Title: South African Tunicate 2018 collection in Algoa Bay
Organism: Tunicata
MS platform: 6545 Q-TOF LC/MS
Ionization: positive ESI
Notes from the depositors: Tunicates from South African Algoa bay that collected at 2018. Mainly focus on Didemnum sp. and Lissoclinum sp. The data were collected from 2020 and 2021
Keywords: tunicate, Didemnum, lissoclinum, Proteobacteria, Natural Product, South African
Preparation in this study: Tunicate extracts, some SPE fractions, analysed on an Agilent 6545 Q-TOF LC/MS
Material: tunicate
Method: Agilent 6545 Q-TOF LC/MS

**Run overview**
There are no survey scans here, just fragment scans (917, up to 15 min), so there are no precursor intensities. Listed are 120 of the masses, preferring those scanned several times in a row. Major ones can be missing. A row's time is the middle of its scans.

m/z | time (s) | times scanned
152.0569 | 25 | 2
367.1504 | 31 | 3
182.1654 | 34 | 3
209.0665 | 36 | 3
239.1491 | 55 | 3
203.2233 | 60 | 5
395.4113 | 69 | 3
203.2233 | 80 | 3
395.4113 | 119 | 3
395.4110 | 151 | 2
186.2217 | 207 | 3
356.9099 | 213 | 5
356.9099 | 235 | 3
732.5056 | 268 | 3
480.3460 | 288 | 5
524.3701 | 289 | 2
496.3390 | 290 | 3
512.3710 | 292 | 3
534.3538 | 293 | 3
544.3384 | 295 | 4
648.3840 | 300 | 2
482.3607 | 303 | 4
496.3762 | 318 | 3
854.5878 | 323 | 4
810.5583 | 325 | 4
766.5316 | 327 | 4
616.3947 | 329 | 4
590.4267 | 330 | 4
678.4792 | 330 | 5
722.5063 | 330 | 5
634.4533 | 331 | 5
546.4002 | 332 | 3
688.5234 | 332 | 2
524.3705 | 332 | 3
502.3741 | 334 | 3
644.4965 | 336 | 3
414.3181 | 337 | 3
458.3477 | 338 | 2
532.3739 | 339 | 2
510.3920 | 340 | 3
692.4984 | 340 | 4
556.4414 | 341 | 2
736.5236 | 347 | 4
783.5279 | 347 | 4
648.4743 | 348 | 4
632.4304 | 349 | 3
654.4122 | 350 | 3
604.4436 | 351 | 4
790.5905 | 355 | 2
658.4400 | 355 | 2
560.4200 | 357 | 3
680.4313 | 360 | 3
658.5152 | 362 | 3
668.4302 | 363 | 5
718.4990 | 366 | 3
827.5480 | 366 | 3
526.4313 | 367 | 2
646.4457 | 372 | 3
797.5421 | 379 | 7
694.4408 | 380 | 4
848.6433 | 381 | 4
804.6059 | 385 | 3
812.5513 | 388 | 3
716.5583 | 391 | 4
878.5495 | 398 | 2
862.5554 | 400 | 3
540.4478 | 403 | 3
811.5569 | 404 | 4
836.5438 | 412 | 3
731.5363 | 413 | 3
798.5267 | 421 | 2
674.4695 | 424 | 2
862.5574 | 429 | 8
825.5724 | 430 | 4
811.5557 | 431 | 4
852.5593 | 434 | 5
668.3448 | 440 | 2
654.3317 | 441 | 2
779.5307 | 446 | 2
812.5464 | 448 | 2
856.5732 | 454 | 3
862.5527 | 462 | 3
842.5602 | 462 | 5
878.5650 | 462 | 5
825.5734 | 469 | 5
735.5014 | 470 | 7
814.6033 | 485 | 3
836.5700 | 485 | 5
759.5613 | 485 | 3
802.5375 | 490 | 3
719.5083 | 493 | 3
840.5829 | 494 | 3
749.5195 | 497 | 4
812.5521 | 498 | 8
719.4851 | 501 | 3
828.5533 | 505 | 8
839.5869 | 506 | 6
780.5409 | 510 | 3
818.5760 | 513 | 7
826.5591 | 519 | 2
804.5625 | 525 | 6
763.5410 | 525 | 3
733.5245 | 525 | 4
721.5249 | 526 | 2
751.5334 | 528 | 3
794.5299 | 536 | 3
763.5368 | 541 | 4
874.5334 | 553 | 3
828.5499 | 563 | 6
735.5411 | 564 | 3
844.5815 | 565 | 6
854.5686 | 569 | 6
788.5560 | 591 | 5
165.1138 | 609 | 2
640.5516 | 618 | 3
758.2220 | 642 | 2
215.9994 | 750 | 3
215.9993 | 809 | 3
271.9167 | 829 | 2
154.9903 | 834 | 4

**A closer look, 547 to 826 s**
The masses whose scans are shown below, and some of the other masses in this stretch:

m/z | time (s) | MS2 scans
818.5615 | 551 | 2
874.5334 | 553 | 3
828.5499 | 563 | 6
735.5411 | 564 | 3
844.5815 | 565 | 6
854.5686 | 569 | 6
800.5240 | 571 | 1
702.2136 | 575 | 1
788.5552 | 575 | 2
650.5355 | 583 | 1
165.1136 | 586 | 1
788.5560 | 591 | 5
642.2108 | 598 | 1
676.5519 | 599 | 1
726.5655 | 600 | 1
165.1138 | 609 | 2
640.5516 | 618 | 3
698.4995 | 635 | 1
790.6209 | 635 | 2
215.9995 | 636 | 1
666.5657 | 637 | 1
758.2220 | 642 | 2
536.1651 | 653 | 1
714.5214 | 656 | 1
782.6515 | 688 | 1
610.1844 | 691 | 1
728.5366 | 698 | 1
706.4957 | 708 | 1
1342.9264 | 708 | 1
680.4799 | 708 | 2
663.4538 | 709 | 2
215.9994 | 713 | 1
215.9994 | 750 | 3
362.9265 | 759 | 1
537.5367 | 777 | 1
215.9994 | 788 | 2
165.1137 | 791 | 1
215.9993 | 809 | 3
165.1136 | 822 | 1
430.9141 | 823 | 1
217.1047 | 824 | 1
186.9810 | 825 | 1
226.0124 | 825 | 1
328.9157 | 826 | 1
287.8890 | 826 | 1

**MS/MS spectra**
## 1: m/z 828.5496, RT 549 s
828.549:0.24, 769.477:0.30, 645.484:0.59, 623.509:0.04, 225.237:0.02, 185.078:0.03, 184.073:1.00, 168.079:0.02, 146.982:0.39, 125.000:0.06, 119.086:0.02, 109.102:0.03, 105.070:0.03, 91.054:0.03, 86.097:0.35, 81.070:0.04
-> Best ion formula, uncertain: C46H80NNaO8P+.
Peak assignments:
- 828.549: C46H80NNaO8P+ precursor
- 769.477: C43H71NaO8P+ (loss of C3H9N)
- 146.982: C2H5NaO4P+
- 86.097: C5H12N+
- 81.070: C6H9+

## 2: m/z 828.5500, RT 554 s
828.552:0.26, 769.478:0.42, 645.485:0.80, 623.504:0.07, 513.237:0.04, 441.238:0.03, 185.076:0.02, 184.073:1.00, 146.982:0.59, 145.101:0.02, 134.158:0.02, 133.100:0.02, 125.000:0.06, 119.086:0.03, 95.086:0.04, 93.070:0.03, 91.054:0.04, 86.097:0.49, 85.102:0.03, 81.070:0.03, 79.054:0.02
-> Best ion formula, uncertain: C46H80NNaO8P+. Class: Glycerophospholipids.
Peak assignments:
- 828.552: C46H80NNaO8P+ precursor
- 769.478: C43H71NaO8P+ (loss of C3H9N)
- 146.982: C2H5NaO4P+
- 91.054: C7H7+
- 86.097: C5H12N+

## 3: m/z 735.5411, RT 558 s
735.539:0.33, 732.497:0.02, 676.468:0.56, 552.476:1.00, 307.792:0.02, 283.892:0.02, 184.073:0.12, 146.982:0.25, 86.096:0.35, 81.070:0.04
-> Lipid SM 35:3;O2 (C40H77N2O6P, [M+Na]+); chains and positions are not fixed.
Peak assignments:
- 735.539: C40H77N2NaO6P+ precursor
- 676.468: C37H68NNaO6P+ (loss of C3H9N)
- 146.982: C2H5NaO4P+
- 86.096: C5H12N+

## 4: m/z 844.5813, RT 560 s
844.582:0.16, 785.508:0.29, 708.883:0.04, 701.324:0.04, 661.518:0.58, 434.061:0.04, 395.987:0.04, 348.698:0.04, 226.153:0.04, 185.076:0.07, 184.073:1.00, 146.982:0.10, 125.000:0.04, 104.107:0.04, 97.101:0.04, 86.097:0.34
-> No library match. Formula: undetermined. Neutral losses: C3H9N to 785.508. Small ions: 86.097 C5H12N+.

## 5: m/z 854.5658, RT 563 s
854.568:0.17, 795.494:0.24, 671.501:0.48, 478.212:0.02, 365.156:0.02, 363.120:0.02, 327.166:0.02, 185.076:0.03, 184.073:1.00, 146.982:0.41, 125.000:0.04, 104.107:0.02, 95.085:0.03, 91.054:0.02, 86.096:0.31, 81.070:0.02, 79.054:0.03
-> Best ion formula, uncertain: C48H82NNaO8P+. Class: Glycerophospholipids. This scan alone may not settle the call.
Peak assignments:
- 854.568: C48H82NNaO8P+ precursor
- 795.494: C45H73NaO8P+ (loss of C3H9N)
- 146.982: C2H5NaO4P+
- 86.096: C5H12N+

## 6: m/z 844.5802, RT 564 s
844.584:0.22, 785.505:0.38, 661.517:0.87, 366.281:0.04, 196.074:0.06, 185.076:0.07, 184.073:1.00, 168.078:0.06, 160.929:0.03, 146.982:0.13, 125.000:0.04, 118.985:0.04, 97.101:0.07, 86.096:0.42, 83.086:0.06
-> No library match. Formula: undetermined. Neutral losses: C3H9N to 785.505. Small ions: 97.101 C7H13+, 86.096 C5H12N+, 83.086 C6H11+.

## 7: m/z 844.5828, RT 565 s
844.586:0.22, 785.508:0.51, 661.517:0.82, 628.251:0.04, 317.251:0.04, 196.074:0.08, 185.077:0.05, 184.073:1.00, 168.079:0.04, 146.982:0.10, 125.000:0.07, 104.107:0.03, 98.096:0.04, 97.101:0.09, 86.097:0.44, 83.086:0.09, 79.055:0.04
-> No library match. Formula: undetermined. Neutral losses: C3H9N to 785.508. Small ions: 97.101 C7H13+, 86.097 C5H12N+, 83.086 C6H11+.

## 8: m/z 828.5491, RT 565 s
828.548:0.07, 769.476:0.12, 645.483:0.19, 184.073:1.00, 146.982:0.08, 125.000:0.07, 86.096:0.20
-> Best ion formula, uncertain: C46H80NNaO8P+.
Peak assignments:
- 828.548: C46H80NNaO8P+ precursor
- 769.476: C43H71NaO8P+ (loss of C3H9N)
- 146.982: C2H5NaO4P+
- 86.096: C5H12N+

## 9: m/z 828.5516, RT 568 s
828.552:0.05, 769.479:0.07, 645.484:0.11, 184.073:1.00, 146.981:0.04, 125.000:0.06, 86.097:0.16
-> Best ion formula, uncertain: C46H80NNaO8P+. Class: Glycerophospholipids.
Peak assignments:
- 828.552: C46H80NNaO8P+ precursor
- 769.479: C43H71NaO8P+ (loss of C3H9N)
- 86.097: C5H12N+

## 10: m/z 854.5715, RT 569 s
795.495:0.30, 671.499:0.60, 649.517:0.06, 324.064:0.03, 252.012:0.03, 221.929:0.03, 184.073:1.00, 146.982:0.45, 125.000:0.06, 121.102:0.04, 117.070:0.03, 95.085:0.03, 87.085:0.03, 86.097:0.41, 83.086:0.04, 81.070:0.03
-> Composition C48H82NNaO8P+; not identified further. Class: Glycerophospholipids. This scan alone may not settle the call.
Peak assignments:
- 795.495: C45H73NaO8P+ (loss of C3H9N)
- 146.982: C2H5NaO4P+
- 86.097: C5H12N+
- 83.086: C6H11+

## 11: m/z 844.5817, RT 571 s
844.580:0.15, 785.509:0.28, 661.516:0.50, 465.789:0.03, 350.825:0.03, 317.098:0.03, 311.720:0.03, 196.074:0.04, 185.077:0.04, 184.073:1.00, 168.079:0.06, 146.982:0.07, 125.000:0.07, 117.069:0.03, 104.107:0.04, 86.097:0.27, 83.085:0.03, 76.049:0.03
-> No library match. Formula: undetermined. Neutral losses: C3H9N to 785.509. Small ions: 86.097 C5H12N+.

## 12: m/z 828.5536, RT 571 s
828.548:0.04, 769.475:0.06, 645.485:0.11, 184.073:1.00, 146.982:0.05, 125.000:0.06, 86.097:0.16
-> Best ion formula, uncertain: C46H80NNaO8P+.
Peak assignments:
- 828.548: C46H80NNaO8P+ precursor
- 769.475: C43H71NaO8P+ (loss of C3H9N)
- 146.982: C2H5NaO4P+
- 86.097: C5H12N+

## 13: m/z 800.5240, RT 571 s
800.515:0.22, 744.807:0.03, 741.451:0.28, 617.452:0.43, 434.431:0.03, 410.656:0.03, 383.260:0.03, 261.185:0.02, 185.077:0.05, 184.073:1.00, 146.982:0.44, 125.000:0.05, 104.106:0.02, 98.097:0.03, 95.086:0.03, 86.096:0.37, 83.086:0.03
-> Composition C44H76NNaO8P+; not identified further. Class: Glycerophospholipids.
Peak assignments:
- 800.515: C44H76NNaO8P+ precursor
- 146.982: C2H5NaO4P+
- 86.096: C5H12N+

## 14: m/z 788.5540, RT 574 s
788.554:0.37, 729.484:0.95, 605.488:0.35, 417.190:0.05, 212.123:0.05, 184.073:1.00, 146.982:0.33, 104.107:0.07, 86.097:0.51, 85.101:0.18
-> Best ion formula, uncertain: C44H80NNaO7P+. Class: Glycerophospholipids.
Peak assignments:
- 788.554: C44H80NNaO7P+ precursor
- 729.484: C41H71NaO7P+ (loss of C3H9N)
- 146.982: C2H5NaO4P+
- 104.107: C5H14NO+
- 86.097: C5H12N+
- 85.101: C6H13+

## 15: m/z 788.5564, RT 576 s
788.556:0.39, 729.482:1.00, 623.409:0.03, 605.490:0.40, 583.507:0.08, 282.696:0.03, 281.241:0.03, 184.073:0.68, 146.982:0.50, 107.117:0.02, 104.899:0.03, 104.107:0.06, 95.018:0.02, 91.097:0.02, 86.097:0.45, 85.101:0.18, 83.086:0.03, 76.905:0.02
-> C44H80NNaO7P+; most likely C44H80NO7P as [M+Na]+. No structure assigned. Class: Glycerophospholipids.
Peak assignments:
- 788.556: C44H80NNaO7P+ precursor
- 729.482: C41H71NaO7P+ (loss of C3H9N)
- 146.982: C2H5NaO4P+
- 104.107: C5H14NO+
- 86.097: C5H12N+
- 85.101: C6H13+

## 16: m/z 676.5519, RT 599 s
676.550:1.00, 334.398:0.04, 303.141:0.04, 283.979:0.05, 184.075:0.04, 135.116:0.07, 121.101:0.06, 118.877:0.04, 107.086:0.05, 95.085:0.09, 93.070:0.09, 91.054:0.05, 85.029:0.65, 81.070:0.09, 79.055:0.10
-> Precursor ion composition C41H74NO6+; no structure assigned.
Peak assignments:
- 676.550: C41H74NO6+ precursor
- 135.116: C10H15+
- 121.101: C9H13+
- 107.086: C8H11+
- 95.085: C7H11+
- 93.070: C7H9+
- 91.054: C7H7+
- 85.029: C4H5O2+
- 81.070: C6H9+
- 79.055: C6H7+

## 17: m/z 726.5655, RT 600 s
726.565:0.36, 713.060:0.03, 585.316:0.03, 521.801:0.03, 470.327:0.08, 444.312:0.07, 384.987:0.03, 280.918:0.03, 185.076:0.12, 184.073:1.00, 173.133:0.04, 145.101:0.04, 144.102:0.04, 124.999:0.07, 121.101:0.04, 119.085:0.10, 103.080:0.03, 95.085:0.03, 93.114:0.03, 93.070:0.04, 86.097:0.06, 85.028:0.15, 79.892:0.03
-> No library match. Formula: undetermined. Small ions: 119.085 C9H11+, 86.097 C5H12N+, 85.028 C4H5O2+.

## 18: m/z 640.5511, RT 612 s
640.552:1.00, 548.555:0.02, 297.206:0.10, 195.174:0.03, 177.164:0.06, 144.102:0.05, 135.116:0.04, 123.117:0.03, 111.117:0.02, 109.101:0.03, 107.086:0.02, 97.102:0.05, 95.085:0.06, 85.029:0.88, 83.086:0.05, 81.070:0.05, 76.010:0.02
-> The ion is best explained as C38H74NO6+.
Peak assignments:
- 640.552: C38H74NO6+ precursor
- 297.206: C17H29O4+
- 177.164: C13H21+
- 135.116: C10H15+
- 97.102: C7H13+
- 95.085: C7H11+
- 85.029: C4H5O2+
- 83.086: C6H11+
- 81.070: C6H9+

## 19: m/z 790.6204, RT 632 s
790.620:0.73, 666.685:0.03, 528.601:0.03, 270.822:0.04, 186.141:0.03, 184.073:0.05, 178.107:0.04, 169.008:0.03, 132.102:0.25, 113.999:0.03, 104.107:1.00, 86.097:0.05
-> Composition C47H84NO8+; not identified further. Class: Glycerolipids.
Peak assignments:
- 790.620: C47H84NO8+ precursor
- 132.102: C6H14NO2+
- 104.107: C5H14NO+
- 86.097: C5H12N+

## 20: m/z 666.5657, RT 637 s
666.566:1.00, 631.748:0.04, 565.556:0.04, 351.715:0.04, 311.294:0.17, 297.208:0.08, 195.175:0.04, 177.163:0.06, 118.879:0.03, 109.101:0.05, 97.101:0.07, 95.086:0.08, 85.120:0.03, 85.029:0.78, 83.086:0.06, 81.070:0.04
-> Best ion formula, uncertain: C40H76NO6+. This scan alone may not settle the call.
Peak assignments:
- 666.566: C40H76NO6+ precursor
- 565.556: C37H73O3+
- 311.294: C20H39O2+
- 297.208: C17H29O4+
- 195.175: C13H23O+
- 177.163: C13H21+
- 109.101: C8H13+
- 97.101: C7H13+
- 95.086: C7H11+
- 85.029: C4H5O2+
- 83.086: C6H11+
- 81.070: C6H9+

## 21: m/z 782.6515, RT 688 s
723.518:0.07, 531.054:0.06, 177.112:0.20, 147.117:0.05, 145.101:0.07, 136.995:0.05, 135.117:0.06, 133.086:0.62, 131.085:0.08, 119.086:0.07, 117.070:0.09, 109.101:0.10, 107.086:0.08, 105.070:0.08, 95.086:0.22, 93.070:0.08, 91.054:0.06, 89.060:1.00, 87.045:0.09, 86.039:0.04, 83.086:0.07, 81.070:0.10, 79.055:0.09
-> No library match. Formula: undetermined. Small ions: 147.117 C11H15+, 145.101 C11H13+, 135.117 C10H15+, 133.086 C6H13O3+, 131.085 C10H11+, 119.086 C9H11+, 117.070 C9H9+, 109.101 C8H13+, 107.086 C8H11+, 105.070 C8H9+, 95.086 C7H11+, 93.070 C7H9+, 91.054 C7H7+, 89.060 C4H9O2+, 87.045 C4H7O2+, 83.086 C6H11+, 81.070 C6H9+, 79.055 C6H7+. Commonly read as 133.086 (polyethylene glycol unit), 89.060 (polyethylene glycol unit), though other structures fit.

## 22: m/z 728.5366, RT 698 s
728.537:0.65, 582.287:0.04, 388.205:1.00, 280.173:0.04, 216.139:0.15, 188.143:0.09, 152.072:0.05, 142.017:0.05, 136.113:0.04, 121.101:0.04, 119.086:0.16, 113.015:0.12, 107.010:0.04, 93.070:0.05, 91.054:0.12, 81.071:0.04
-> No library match. Formula: undetermined. Small ions: 119.086 C9H11+, 93.070 C7H9+, 91.054 C7H7+.

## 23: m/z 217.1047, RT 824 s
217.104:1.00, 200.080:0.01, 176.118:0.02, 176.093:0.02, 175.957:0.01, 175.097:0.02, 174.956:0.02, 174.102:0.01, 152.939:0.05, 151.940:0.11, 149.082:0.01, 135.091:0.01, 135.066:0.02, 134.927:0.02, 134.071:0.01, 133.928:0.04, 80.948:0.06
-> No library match. Formula: undetermined. Small ions: 149.082 C7H9N4+, 135.091 C8H11N2+, 134.071 C7H8N3+.

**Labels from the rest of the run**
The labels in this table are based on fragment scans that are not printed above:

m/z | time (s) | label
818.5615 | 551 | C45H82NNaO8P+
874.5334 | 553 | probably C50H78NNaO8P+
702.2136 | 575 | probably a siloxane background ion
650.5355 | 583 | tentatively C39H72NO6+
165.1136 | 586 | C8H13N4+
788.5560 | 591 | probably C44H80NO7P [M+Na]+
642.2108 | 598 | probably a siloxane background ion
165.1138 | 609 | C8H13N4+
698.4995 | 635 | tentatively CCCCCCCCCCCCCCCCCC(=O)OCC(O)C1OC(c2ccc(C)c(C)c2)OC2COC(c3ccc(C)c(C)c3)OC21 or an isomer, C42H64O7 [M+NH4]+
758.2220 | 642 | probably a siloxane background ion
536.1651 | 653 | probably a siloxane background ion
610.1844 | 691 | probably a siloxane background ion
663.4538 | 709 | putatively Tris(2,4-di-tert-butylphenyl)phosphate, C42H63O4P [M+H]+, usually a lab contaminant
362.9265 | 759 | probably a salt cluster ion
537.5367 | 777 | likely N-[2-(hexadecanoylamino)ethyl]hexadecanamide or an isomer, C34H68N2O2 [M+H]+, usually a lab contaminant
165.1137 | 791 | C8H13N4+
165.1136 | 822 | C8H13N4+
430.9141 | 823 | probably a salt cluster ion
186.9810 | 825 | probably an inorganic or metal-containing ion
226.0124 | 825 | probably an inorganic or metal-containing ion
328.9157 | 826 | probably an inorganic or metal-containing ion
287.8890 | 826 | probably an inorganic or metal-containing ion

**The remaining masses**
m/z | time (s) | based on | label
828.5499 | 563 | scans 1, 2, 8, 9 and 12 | tentatively C46H80NNaO8P+
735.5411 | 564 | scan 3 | SM 35:3;O2, C40H77N2O6P [M+Na]+
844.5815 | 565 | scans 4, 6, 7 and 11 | unknown
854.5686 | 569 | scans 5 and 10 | tentatively C48H82NNaO8P+
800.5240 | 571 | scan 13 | C44H76NNaO8P+
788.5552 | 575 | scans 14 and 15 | probably C44H80NO7P [M+Na]+
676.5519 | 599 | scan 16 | C41H74NO6+
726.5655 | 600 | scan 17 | unknown
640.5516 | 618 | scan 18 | C38H74NO6+
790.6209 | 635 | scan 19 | C47H84NO8+
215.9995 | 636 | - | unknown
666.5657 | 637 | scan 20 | tentatively C40H76NO6+
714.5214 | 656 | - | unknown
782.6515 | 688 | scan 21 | unknown
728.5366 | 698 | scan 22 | unknown
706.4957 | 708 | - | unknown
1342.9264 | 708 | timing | probably [2M+NH4]+ of the molecule that gives 663.4538 (putatively Tris(2,4-di-tert-butylphenyl)phosphate), usually a lab contaminant
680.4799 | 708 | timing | probably [M+NH4]+ of the molecule that gives 663.4538 (putatively Tris(2,4-di-tert-butylphenyl)phosphate), usually a lab contaminant
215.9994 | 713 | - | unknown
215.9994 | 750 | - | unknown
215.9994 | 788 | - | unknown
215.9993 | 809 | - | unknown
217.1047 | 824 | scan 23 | unknown

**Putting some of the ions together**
- At 709 s, 3 masses probably come from one molecule, putatively Tris(2,4-di-tert-butylphenyl)phosphate (C42H63O4P), usually a lab contaminant: 663.4538 [M+H]+, 680.4799 [M+NH4]+ and 1342.9264 [2M+NH4]+.